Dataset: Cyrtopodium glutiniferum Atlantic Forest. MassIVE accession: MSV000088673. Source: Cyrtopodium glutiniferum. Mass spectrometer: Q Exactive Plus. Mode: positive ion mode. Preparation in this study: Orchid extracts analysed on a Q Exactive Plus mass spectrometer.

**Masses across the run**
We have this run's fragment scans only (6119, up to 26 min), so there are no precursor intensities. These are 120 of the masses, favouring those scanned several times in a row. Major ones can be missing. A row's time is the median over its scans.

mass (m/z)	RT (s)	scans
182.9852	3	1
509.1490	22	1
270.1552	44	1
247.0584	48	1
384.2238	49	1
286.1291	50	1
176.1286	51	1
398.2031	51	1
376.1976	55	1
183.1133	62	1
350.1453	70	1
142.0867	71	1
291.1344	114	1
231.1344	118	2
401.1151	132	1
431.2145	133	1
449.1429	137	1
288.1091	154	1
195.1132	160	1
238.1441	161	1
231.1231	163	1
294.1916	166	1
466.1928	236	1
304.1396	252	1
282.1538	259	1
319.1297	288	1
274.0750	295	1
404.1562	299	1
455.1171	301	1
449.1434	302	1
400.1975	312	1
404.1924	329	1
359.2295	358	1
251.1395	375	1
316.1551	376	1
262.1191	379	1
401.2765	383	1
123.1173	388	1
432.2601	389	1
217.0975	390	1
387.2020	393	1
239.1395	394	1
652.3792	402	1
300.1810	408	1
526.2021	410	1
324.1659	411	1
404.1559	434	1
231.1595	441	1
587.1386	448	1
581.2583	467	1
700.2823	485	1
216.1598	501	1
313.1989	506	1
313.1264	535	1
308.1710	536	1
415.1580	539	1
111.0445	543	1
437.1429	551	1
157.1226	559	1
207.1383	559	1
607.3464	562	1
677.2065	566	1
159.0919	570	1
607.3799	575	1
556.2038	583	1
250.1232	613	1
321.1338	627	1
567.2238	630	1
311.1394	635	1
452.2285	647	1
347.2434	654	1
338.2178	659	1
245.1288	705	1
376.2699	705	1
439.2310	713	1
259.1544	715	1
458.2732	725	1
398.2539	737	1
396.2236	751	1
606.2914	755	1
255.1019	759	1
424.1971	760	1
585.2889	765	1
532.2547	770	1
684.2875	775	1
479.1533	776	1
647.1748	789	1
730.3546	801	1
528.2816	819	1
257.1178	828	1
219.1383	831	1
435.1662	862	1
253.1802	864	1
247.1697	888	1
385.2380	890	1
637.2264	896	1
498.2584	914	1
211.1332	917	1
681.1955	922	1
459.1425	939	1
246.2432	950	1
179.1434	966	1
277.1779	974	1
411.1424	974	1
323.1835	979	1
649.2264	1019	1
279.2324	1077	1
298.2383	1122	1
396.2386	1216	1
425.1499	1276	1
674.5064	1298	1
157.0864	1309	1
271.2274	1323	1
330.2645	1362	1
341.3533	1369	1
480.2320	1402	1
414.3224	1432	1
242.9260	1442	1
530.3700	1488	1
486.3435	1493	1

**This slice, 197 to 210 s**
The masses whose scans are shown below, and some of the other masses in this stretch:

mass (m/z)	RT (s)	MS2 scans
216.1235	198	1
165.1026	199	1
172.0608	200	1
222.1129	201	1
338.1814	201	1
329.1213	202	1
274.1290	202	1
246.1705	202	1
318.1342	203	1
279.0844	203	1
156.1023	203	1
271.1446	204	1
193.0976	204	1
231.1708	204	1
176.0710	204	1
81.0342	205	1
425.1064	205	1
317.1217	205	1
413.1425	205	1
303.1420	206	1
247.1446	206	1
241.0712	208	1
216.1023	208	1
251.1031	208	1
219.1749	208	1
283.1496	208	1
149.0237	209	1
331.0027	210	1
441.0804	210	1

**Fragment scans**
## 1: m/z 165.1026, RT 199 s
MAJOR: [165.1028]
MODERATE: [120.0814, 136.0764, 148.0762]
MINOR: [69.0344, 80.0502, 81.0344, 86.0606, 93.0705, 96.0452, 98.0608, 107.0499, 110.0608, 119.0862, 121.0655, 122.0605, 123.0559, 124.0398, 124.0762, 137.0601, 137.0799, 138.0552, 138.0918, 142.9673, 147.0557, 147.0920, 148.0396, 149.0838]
Composition C9H13N2O+; not identified further.
Annotated peaks:
  69.0344 = C4H5O+
  80.0502 = C5H6N+
  81.0344 = C5H5O+
  86.0606 = C4H8NO+
  93.0705 = C7H9+
  96.0452 = C5H6NO+
  98.0608 = C5H8NO+
  107.0499 = C7H7O+
  110.0608 = C6H8NO+
  120.0814 = C8H10N+
  121.0655 = C8H9O+
  122.0605 = C7H8NO+
  123.0559 = C6H7N2O+
  124.0762 = C7H10NO+
  136.0764 = C8H10NO+
  138.0918 = C8H12NO+
  147.0920 = C9H11N2+
  148.0762 = C9H10NO+
  149.0838 = C9H11NO+•
  165.1028 = precursor

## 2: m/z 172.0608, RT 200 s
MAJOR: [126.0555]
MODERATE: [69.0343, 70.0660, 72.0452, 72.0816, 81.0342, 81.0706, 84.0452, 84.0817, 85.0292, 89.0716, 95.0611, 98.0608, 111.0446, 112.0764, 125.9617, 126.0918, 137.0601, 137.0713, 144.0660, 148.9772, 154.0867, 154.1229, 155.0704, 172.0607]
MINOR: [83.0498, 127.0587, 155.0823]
Composition C7H10NO4+; not identified further.
Annotated peaks:
  69.0343 = C4H5O+
  70.0660 = C4H8N+
  72.0452 = C3H6NO+
  72.0816 = C4H10N+
  81.0342 = C5H5O+
  81.0706 = C6H9+
  83.0498 = C5H7O+
  84.0452 = C4H6NO+
  84.0817 = C5H10N+
  85.0292 = C4H5O2+
  98.0608 = C5H8NO+
  111.0446 = C6H7O2+
  126.0555 = C6H8NO2+
  144.0660 = C6H10NO3+
  172.0607 = precursor

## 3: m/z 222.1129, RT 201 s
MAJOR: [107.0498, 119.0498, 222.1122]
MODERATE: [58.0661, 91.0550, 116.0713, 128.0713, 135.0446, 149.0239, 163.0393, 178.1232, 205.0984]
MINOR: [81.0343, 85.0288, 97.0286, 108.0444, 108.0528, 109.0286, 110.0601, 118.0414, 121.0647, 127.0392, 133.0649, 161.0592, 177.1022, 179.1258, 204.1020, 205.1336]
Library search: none. Tentative formulas, best first: C12H16NO3+, score 0.89. Top candidate: [M+H]+ of C12H15NO3. Under C12H16NO3+: fragment formulas: 178.1232 C11H16NO+, 163.0393 C9H7O3+, 149.0239 C8H5O3+, 135.0446 C8H7O2+, 133.0649 C9H9O+, 128.0713 C6H10NO2+, 127.0392 C6H7O3+, 121.0647 C8H9O+, 119.0498 C8H7O+, 116.0713 C5H10NO2+, 110.0601 C6H8NO+, 109.0286 C6H5O2+, 108.0444 C6H6NO+, 107.0498 C7H7O+, 97.0286 C5H5O2+, 91.0550 C7H7+, 85.0288 C4H5O2+, 81.0343 C5H5O+, 58.0661 C3H8N+. Losses from the precursor: CO2 to 178.1232, C3H9N to 163.0393.

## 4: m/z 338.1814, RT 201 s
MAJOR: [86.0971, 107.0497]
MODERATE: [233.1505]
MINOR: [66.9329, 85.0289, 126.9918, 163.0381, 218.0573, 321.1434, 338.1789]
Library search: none. Formula: undetermined. Small ions: 107.0497 C7H7O+, 86.0971 C5H12N+, 85.0289 C4H5O2+.

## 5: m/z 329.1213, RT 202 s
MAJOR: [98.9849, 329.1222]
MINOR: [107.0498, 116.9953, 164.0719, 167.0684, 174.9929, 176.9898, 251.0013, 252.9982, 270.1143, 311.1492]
Best ion formula, uncertain: C13H22NaO8+.
Annotated peaks:
  107.0498 = C7H7O+
  329.1222 = precursor

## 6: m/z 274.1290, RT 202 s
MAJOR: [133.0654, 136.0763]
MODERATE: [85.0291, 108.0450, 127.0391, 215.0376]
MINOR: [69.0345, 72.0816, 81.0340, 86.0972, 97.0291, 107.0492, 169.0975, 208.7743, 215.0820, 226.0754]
Composition C12H20NO6+; not identified further.
Annotated peaks:
  69.0345 = C4H5O+
  81.0340 = C5H5O+
  85.0291 = C4H5O2+
  97.0291 = C5H5O2+
  107.0492 = C7H7O+
  127.0391 = C6H7O3+
  133.0654 = C9H9O+

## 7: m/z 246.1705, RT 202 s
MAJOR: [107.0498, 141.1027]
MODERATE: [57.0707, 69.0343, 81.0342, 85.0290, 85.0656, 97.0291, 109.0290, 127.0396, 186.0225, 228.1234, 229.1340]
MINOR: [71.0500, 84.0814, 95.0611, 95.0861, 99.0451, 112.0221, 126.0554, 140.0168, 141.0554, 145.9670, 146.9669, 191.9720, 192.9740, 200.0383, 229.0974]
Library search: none. Formula: undetermined. Small ions: 95.0861 C7H11+, 95.0611 C5H7N2+, 85.0656 C5H9O+, 85.0290 C4H5O2+, 84.0814 C5H10N+, 71.0500 C4H7O+, 69.0343 C4H5O+, 57.0707 C4H9+.

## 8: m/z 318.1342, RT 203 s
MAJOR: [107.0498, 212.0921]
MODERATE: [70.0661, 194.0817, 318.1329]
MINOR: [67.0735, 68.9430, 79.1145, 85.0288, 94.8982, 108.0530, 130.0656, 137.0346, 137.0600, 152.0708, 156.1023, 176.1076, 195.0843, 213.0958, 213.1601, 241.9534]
Best ion formula, uncertain: C17H20NO5+.
Annotated peaks:
  70.0661 = C4H8N+
  107.0498 = C7H7O+
  176.1076 = C11H14NO+
  194.0817 = C10H12NO3+
  212.0921 = C10H14NO4+
  318.1329 = precursor

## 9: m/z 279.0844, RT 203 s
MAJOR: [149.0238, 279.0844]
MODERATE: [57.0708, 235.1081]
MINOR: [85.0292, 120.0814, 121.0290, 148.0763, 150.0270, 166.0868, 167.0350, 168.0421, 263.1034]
Composition C12H16NaO6+; not identified further. Another ion of the same compound would help confirm this.
Annotated peaks:
  57.0708 = C4H9+
  149.0238 = C8H5O3+
  279.0844 = precursor

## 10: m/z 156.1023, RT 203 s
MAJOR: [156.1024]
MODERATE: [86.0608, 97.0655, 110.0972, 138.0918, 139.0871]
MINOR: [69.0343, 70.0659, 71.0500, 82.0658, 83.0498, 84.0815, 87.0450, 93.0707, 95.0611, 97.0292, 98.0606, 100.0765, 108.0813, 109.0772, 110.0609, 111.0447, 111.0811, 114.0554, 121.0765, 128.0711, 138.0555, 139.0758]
Composition C8H14NO2+; not identified further.
Annotated peaks:
  69.0343 = C4H5O+
  70.0659 = C4H8N+
  71.0500 = C4H7O+
  82.0658 = C5H8N+
  83.0498 = C5H7O+
  84.0815 = C5H10N+
  86.0608 = C4H8NO+
  87.0450 = C4H7O2+
  93.0707 = C7H9+
  97.0292 = C5H5O2+
  97.0655 = C6H9O+
  98.0606 = C5H8NO+
  100.0765 = C5H10NO+
  108.0813 = C7H10N+
  110.0609 = C6H8NO+
  110.0972 = C7H12N+
  111.0447 = C6H7O2+
  111.0811 = C7H11O+
  114.0554 = C5H8NO2+
  128.0711 = C6H10NO2+
  138.0918 = C8H12NO+
  139.0758 = C8H11O2+
  156.1024 = precursor

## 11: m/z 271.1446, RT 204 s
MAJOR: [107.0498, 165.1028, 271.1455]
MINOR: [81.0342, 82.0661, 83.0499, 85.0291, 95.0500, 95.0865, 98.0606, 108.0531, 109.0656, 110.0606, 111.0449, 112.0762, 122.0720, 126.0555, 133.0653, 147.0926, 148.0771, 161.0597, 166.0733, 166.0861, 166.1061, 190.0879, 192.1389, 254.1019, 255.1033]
Likely formula C16H18N2O2 ([M+H]+, ion C16H19N2O2+).
Annotated peaks:
  107.0498 = C7H7O+
  147.0926 = C9H11N2+
  165.1028 = C9H13N2O+
  271.1455 = precursor

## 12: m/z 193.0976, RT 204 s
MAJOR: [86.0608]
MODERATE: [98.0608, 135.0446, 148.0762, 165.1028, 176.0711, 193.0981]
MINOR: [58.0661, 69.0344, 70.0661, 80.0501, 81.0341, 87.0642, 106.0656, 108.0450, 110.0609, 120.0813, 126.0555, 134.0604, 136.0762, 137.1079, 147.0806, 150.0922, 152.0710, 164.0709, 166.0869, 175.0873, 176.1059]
Composition C10H13N2O2+; not identified further.
Annotated peaks:
  58.0661 = C3H8N+
  69.0344 = C4H5O+
  70.0661 = C4H8N+
  86.0608 = C4H8NO+
  98.0608 = C5H8NO+
  108.0450 = C6H6NO+
  120.0813 = C8H10N+
  126.0555 = C6H8NO2+
  134.0604 = C8H8NO+
  135.0446 = C8H7O2+
  136.0762 = C8H10NO+
  137.1079 = C8H13N2+
  148.0762 = C9H10NO+
  164.0709 = C9H10NO2+
  165.1028 = C9H13N2O+
  166.0869 = C9H12NO2+
  176.0711 = C10H10NO2+
  193.0981 = precursor

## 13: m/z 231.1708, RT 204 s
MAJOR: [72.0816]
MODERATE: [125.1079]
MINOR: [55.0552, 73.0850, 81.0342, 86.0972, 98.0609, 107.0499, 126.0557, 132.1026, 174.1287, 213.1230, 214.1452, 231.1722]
Likely formula C11H22N2O3 ([M+H]+, ion C11H23N2O3+).
Chance of each structure for C11H22N2O3 [M+H]+:
  Valylleucine, CC(C)CC(NC(=O)C(N)C(C)C)C(=O)O (0.08)
  ValylIsoleucine, CCC(C)C(NC(=O)C(N)C(C)C)C(=O)O (0.05)
  other (0.87)
Annotated peaks:
  72.0816 = C4H10N+
  86.0972 = C5H12N+
  107.0499 = C7H7O+
  125.1079 = C7H13N2+
  132.1026 = C6H14NO2+
  231.1722 = precursor

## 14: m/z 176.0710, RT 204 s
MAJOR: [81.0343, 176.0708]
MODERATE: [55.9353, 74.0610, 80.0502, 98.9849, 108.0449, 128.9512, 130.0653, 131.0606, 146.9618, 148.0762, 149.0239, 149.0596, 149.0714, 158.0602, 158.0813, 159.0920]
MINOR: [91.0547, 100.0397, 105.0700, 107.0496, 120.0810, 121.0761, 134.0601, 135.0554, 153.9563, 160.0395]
Composition C10H10NO2+; not identified further. Another ion of the same compound would help confirm this.
Annotated peaks:
  80.0502 = C5H6N+
  81.0343 = C5H5O+
  91.0547 = C7H7+
  100.0397 = C4H6NO2+
  105.0700 = C8H9+
  107.0496 = C7H7O+
  108.0449 = C6H6NO+
  120.0810 = C8H10N+
  130.0653 = C9H8N+
  134.0601 = C8H8NO+
  148.0762 = C9H10NO+
  149.0596 = C9H9O2+
  158.0602 = C10H8NO+
  160.0395 = C9H6NO2+
  176.0708 = precursor

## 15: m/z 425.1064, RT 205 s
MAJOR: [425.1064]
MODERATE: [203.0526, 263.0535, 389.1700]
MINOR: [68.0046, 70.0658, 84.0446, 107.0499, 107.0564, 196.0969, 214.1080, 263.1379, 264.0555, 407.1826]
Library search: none. Formula: undetermined. Losses from the precursor: C6H10O5 to 263.0535. Small ions: 107.0499 C7H7O+, 70.0658 C4H8N+.

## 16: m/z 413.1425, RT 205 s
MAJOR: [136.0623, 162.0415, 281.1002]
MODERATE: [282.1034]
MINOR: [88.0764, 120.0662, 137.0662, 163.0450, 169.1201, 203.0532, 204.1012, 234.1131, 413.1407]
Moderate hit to N6-Threonylcarbamoyladenosine, CC(O)C(NC(=O)Nc1ncnc2c1ncn2C1OC(CO)C(O)C1O)C(=O)O; C15H20N6O8 as [M+H]+. The formula is firmer than the structure.
Annotated peaks:
  120.0662 = C4H10NO3+
  136.0623 = C5H6N5+
  413.1407 = precursor

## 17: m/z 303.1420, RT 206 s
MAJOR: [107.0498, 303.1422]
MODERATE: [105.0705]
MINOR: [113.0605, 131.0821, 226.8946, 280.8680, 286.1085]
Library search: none. Tentative formulas, best first: C18H23O2S+, score 0.40; C12H24NaO7+, score 0.24. Small ions: 107.0498 C7H7O+, 105.0705 C8H9+.

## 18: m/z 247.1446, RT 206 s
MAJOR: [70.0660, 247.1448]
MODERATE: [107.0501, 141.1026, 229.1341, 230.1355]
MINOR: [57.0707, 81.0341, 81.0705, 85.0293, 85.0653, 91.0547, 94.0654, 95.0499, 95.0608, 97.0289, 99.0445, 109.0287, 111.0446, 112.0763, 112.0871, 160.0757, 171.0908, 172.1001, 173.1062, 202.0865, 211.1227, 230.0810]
Composition C14H19N2O2+; not identified further.
Annotated peaks:
  57.0707 = C4H9+
  70.0660 = C4H8N+
  81.0341 = C5H5O+
  81.0705 = C6H9+
  85.0293 = C4H5O2+
  85.0653 = C5H9O+
  91.0547 = C7H7+
  94.0654 = C6H8N+
  95.0499 = C6H7O+
  95.0608 = C5H7N2+
  97.0289 = C5H5O2+
  99.0445 = C5H7O2+
  107.0501 = C7H7O+
  109.0287 = C6H5O2+
  111.0446 = C6H7O2+
  112.0763 = C6H10NO+
  141.1026 = C7H13N2O+
  160.0757 = C10H10NO+
  202.0865 = C12H12NO2+
  229.1341 = C14H17N2O+
  247.1448 = precursor

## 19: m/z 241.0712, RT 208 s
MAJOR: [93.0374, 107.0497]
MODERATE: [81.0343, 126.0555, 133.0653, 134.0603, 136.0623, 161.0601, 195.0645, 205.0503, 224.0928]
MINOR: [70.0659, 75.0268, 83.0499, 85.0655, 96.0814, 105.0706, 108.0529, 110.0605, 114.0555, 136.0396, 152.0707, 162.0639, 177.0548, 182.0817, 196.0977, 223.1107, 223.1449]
Likely formula C11H12O6 ([M+H]+, ion C11H13O6+).
Annotated peaks:
  81.0343 = C5H5O+
  85.0655 = C5H9O+
  105.0706 = C8H9+
  107.0497 = C7H7O+
  133.0653 = C9H9O+
  161.0601 = C10H9O2+
  177.0548 = C10H9O3+
  205.0503 = C11H9O4+

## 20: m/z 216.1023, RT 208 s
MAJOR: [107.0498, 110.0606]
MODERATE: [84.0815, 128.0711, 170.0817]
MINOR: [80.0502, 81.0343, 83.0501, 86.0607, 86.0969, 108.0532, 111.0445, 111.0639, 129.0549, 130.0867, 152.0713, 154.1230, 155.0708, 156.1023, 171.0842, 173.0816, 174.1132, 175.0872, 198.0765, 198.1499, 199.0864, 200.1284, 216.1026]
Likely formula C13H13NO2 ([M+H]+, ion C13H14NO2+).
Annotated peaks:
  81.0343 = C5H5O+
  84.0815 = C5H10N+
  107.0498 = C7H7O+
  110.0606 = C6H8NO+
  111.0445 = C6H7O2+
  128.0711 = C6H10NO2+
  216.1026 = precursor

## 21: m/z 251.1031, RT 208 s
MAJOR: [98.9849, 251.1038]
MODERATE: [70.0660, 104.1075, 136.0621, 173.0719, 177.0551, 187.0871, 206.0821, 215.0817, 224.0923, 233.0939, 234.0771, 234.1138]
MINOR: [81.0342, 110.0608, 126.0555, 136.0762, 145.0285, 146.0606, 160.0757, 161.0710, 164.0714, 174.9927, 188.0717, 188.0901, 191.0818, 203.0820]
Best ion formula, uncertain: C12H15N2O4+.
Annotated peaks:
  70.0660 = C4H8N+
  81.0342 = C5H5O+
  126.0555 = C6H8NO2+
  136.0621 = C4H10NO4+
  136.0762 = C8H10NO+
  145.0285 = C9H5O2+
  160.0757 = C10H10NO+
  161.0710 = C9H9N2O+
  164.0714 = C9H10NO2+
  173.0719 = C10H9N2O+
  177.0551 = C10H9O3+
  187.0871 = C11H11N2O+
  188.0717 = C11H10NO2+
  191.0818 = C10H11N2O2+
  203.0820 = C11H11N2O2+
  206.0821 = C11H12NO3+
  224.0923 = C11H14NO4+
  233.0939 = C12H13N2O3+
  234.0771 = C12H12NO4+
  251.1038 = precursor

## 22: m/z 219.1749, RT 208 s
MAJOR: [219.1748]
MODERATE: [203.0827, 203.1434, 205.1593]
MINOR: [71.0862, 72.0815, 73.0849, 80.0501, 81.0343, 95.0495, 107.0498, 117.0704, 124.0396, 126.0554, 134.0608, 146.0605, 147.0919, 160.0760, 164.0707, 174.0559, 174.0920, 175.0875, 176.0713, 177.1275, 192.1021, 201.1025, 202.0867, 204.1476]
Composition C15H23O+; not identified further.

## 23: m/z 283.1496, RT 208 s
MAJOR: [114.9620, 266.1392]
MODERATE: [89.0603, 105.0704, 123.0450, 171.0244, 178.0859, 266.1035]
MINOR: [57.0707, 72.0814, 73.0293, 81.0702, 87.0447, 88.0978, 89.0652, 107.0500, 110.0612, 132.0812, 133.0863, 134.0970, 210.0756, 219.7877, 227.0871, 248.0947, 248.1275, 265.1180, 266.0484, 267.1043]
Best ion formula, uncertain: C12H28O3PS+. The call may need more than this one scan.
Chance of each structure for C12H27O3PS [M+H]+:
  CCCCOP(=S)(OCCCC)OCCCC (0.06)
  1-[butoxy(butylsulfanyl)phosphoryl]oxybutane, CCCCOP(=O)(OCCCC)SCCCC (0.06)
  CC(C)COP(=O)(OCC(C)C)SCC(C)C (0.03)
  other (0.85)
Annotated peaks:
  105.0704 = C8H9+
  114.9620 = H4O3PS+
  171.0244 = C4H12O3PS+

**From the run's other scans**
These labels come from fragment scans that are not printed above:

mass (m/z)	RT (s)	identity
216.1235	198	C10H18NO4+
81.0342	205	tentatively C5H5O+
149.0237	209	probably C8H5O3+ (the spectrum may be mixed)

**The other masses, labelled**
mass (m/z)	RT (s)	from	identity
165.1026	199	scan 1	C9H13N2O+
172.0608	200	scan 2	C7H10NO4+
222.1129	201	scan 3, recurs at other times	unknown (perhaps background, or a peak's tail)
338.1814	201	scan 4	unknown
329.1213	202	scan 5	tentatively C13H22NaO8+
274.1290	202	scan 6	C12H20NO6+
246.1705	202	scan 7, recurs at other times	unknown (perhaps background, or a peak's tail)
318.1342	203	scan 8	tentatively C17H20NO5+
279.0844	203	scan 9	probably C12H16NaO6+
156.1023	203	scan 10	C8H14NO2+
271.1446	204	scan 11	probably C16H18N2O2 [M+H]+
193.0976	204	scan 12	C10H13N2O2+
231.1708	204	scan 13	probably C11H22N2O3 [M+H]+
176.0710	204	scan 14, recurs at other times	probably C10H10NO2+ (perhaps background, or a peak's tail)
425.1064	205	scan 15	unknown
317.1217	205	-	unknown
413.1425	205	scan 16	tentatively N6-Threonylcarbamoyladenosine or an isomer, C15H20N6O8 [M+H]+
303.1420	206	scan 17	unknown
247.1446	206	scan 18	C14H19N2O2+
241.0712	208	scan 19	probably C11H12O6 [M+H]+
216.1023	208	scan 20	probably C13H13NO2 [M+H]+
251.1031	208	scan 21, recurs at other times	tentatively C12H15N2O4+ (perhaps background, or a peak's tail)
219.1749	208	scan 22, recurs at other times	probably C15H23O+ (perhaps background, or a peak's tail)
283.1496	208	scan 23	tentatively C12H28O3PS+
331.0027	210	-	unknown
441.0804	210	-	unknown